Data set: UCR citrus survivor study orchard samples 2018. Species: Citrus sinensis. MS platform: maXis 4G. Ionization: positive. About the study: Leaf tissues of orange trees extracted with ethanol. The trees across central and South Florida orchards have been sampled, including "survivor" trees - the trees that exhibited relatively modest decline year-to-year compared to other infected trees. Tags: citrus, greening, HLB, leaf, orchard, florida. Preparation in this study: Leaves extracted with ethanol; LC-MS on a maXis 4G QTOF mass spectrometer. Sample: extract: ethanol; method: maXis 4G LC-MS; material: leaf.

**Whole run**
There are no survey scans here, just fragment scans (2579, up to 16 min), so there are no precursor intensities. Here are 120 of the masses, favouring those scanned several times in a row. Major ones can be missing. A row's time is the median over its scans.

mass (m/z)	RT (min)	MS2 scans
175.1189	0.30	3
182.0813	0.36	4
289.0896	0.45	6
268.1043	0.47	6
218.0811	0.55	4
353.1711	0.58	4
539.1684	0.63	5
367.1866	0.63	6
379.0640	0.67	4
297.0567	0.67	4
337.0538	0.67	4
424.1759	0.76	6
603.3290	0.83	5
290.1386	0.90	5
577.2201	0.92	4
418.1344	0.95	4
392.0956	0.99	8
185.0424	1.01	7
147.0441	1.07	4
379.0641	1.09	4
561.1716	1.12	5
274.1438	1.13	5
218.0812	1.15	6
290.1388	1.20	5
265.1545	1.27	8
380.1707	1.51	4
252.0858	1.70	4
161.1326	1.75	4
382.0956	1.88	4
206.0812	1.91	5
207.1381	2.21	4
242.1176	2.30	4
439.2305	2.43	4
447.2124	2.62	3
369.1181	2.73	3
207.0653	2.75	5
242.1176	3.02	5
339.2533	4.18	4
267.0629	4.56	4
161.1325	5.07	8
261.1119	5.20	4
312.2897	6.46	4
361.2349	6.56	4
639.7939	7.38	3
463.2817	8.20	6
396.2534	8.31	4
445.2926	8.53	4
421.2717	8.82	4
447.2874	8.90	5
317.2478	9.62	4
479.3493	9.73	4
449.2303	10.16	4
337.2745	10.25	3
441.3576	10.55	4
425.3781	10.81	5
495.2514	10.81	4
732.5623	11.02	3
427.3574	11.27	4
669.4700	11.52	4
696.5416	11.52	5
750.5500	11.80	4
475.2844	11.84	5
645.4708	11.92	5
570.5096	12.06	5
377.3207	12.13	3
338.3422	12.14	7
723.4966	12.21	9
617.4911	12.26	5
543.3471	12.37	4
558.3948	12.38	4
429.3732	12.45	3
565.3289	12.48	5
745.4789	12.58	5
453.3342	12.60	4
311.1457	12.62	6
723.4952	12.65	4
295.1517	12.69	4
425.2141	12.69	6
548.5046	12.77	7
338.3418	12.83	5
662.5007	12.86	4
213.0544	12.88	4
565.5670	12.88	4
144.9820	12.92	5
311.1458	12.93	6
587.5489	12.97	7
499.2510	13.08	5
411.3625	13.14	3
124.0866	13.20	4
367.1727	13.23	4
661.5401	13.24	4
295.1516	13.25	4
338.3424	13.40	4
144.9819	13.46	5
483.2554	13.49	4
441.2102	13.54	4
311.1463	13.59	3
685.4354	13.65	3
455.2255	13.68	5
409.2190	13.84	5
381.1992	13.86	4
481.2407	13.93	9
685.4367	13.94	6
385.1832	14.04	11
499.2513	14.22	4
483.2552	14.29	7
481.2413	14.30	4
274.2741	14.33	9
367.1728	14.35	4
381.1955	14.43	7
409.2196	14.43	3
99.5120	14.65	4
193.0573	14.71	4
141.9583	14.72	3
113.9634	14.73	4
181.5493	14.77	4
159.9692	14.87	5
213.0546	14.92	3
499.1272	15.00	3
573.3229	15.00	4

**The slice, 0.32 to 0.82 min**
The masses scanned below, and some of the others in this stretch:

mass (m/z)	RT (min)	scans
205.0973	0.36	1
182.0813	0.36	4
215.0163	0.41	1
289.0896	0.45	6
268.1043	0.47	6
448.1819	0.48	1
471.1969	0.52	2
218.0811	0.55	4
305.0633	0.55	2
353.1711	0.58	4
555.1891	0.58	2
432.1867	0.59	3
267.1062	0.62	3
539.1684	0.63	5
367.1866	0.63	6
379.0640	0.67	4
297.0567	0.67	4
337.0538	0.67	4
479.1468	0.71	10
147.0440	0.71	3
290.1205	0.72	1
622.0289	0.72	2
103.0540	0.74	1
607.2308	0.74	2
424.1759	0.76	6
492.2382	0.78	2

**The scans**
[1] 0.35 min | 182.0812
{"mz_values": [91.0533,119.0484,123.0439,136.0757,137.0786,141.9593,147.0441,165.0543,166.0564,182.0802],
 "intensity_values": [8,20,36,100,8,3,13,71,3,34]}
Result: Losses: H3N (ammonia) to 165.0543, CH2O2 (formic acid (or H2O + CO)) to 136.0757. Marker ions: 136.0757 tyrosine immonium. C9H11NO3, seen as [M+H]+. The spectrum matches Tyrosine, Oc1ccc(CC(N)C(=O)O)cc1 (MSI level 2). Class: Carboxylic acids and derivatives.

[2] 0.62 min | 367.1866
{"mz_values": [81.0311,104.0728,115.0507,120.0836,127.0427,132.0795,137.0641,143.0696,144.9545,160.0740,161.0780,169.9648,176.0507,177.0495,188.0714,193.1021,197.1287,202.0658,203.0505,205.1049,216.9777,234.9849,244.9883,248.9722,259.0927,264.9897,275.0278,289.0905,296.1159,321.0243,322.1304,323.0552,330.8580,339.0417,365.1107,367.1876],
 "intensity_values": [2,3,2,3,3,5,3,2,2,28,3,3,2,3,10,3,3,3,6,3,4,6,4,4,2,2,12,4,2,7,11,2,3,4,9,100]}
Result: Best ion formula, uncertain: C18H27N2O6+. A better scan would help confirm this.

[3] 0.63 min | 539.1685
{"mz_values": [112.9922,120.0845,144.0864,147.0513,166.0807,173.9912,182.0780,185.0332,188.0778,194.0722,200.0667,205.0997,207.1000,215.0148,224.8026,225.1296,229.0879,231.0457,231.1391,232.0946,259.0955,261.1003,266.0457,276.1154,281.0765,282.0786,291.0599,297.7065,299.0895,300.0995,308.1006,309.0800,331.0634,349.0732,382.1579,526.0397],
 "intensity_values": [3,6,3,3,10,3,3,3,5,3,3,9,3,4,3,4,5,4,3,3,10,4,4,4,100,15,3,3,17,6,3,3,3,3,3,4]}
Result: Composition C30H28NaO8+; not identified further.

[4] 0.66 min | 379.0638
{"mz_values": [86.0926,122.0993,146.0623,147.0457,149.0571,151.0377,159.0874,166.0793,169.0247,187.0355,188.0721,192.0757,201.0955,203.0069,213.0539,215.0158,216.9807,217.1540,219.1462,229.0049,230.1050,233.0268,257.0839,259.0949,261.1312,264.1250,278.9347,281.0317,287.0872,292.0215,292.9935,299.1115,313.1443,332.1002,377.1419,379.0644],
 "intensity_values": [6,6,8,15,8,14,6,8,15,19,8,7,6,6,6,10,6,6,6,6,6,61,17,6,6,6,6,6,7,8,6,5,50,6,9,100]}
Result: Best ion formula, uncertain: C15H16NaO10+. A better scan would help confirm this.

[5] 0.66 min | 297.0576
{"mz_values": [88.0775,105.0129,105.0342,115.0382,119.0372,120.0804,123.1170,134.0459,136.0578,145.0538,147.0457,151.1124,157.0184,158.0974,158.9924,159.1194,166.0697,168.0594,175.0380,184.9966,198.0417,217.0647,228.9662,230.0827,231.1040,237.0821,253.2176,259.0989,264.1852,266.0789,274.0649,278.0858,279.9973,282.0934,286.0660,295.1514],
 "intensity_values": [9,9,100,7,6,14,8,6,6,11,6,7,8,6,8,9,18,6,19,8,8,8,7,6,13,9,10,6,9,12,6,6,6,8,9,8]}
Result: By mass alone: 115.0382 C5H7O3+.

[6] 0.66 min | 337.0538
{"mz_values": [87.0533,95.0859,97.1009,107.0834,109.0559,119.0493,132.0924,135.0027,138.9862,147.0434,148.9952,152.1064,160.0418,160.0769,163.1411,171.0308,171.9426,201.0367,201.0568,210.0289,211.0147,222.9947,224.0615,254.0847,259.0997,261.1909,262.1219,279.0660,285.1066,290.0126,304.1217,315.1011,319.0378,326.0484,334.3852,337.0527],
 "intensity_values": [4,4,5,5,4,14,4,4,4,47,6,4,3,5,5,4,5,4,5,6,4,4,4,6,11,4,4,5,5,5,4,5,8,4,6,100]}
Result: By mass alone: 97.1009 C7H13+, 95.0859 C7H11+.

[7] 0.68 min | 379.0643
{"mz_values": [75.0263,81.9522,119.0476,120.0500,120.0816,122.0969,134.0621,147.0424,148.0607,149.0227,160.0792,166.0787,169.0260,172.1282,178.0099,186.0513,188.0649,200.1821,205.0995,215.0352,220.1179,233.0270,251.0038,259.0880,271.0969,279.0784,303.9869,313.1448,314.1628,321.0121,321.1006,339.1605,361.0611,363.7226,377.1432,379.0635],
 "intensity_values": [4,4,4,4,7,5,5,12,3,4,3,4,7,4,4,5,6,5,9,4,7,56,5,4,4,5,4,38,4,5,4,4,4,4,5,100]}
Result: By mass alone: 122.0969 C8H12N+, 120.0816 C8H10N+.

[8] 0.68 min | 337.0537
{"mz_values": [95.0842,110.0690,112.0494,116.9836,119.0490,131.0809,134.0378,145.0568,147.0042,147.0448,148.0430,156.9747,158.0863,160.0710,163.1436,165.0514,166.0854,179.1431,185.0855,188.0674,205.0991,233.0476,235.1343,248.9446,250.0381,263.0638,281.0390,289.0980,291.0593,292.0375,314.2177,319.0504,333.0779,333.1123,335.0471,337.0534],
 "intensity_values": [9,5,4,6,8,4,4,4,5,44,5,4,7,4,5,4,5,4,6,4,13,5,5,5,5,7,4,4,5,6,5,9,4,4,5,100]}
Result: Best ion formula, uncertain: C13H14NaO9+. This ion alone may not settle the call.

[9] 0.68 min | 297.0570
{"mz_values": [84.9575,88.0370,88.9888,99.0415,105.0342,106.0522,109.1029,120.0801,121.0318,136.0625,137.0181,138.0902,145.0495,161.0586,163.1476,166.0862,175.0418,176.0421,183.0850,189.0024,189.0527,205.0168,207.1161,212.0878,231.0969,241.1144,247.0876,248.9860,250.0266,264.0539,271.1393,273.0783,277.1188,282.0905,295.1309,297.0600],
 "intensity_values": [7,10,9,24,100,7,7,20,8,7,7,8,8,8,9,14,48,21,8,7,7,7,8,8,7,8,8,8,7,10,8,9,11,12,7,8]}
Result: Not annotated.

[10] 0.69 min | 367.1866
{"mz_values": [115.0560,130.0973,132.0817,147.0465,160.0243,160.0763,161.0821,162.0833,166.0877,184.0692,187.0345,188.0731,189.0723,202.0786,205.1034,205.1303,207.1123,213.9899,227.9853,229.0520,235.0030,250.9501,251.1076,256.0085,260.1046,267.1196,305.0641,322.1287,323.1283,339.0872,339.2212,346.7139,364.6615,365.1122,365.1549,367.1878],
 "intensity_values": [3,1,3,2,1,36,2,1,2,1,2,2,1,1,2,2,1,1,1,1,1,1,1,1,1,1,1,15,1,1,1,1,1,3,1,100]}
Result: Losses from the precursor: C2H7N to 322.1287. Best ion formula, uncertain: C18H27N2O6+. A better scan would help confirm this. Estimated probability 0.81.
Possible structures for C18H26N2O6 [M+H]+ (probability): CN(C)CCc1c[nH]c2cccc(OC3(CO)OC(CO)C(O)C3O)c12 6%; CN(C)CCc1c[nH]c2ccc(OC3OC(CO)C(O)C(O)C3O)cc12 5%; not listed 89%

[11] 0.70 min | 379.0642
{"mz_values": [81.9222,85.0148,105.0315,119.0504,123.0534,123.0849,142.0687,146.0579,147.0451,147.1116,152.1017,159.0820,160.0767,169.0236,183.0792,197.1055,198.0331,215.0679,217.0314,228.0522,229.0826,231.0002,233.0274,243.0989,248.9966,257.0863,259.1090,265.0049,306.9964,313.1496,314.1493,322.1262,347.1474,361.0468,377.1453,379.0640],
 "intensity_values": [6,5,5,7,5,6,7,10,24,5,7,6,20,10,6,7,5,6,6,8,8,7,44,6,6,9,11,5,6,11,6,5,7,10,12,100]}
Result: Best ion formula, uncertain: C15H16NaO10+. A better scan would help confirm this.

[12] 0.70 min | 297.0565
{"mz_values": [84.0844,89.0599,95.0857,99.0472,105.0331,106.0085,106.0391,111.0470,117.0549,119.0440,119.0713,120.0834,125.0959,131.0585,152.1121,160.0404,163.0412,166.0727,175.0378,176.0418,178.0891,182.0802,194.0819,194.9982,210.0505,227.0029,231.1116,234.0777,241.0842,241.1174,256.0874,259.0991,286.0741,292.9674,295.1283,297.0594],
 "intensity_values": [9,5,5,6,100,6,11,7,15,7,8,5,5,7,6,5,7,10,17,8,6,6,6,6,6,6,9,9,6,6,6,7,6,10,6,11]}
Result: Best ion formula, uncertain: C17H13O3S+. A better scan would help confirm this. Estimated probability 0.54.

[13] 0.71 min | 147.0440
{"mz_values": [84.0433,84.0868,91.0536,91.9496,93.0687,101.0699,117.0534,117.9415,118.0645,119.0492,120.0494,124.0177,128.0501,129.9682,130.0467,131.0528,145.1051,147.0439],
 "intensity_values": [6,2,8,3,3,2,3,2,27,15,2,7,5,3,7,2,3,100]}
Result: Losses from the precursor: CO to 119.0492. Composition C9H7O2+; not identified further.

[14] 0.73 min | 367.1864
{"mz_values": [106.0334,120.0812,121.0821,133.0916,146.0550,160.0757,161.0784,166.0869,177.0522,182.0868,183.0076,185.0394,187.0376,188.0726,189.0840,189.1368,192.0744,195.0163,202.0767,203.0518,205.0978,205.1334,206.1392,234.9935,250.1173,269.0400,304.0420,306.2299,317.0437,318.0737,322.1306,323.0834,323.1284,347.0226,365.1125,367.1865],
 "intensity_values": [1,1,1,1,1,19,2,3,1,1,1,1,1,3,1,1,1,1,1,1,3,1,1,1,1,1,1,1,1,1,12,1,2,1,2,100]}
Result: Ion C18H27N2O6+, likely [M+H]+ of C18H26N2O6; structure open. A better scan would help confirm this. Estimated probability 0.74.
Possible structures for C18H26N2O6 [M+H]+ (probability): CN(C)CCc1c[nH]c2ccc(OC3OC(CO)C(O)C(O)C3O)cc12 14%; COc1ccc2c(c1)c(CN(C)C)cn2C1OC(CO)C(O)C(O)C1O (in silico) 3%; CN(C)CCc1c[nH]c2cccc(OC3(CO)OC(CO)C(O)C3O)c12 3%; not listed 80%

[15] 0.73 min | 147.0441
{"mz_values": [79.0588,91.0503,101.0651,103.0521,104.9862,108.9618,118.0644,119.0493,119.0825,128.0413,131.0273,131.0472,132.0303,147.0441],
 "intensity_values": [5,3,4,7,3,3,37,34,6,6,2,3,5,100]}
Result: Losses from the precursor: CO to 119.0493. Composition C9H7O2+; not identified further.

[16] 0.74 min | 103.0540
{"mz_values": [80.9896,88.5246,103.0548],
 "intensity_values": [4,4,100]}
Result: Best ion formula, uncertain: C8H7+. Possibly formed in the source.

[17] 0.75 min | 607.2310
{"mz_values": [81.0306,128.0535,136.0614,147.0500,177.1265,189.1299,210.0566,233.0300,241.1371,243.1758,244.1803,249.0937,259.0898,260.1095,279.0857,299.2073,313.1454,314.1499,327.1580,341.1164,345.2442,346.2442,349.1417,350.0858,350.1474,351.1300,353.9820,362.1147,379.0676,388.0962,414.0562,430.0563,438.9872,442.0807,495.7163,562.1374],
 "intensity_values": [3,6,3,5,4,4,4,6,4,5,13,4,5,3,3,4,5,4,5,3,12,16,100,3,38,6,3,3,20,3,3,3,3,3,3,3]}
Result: Ion C35H36NaO8+, likely [M+Na]+ of C35H36O8; structure open. A better scan would help confirm this. Estimated probability 0.78.

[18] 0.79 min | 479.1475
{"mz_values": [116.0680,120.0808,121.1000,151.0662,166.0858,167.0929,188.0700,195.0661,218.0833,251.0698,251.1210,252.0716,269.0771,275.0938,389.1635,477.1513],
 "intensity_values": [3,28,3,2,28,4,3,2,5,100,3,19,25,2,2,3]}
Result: By mass alone: 120.0808 C8H10N+. Possible markers: 120.0808 (phenylalanine immonium). Candidate ion formulas, none certain: C22H27N2O8S+, score 0.16.

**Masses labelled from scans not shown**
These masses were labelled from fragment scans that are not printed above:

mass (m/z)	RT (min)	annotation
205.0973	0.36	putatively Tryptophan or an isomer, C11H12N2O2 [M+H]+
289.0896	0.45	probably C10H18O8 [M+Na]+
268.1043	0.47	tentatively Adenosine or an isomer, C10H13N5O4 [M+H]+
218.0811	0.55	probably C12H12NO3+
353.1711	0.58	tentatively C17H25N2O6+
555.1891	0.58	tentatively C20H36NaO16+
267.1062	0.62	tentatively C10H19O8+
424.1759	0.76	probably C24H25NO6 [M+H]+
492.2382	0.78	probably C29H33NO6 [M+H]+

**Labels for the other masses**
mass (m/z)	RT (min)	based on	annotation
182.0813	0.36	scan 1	putatively Tyrosine, C9H11NO3 [M+H]+
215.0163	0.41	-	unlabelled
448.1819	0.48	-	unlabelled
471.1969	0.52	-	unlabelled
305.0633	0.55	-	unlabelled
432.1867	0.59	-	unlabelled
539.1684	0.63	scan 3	probably C30H28NaO8+
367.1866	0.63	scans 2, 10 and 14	probably C18H26N2O6 [M+H]+
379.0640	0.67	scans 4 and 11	tentatively C15H16NaO10+
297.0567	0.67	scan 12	tentatively C17H13O3S+
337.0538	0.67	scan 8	tentatively C13H14NaO9+
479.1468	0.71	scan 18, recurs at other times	unlabelled (perhaps background, or a peak's tail)
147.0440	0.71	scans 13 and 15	probably C9H7O2+
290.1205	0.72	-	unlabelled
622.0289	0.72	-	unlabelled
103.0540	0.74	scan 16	tentatively C8H7+
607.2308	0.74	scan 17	probably C35H36O8 [M+Na]+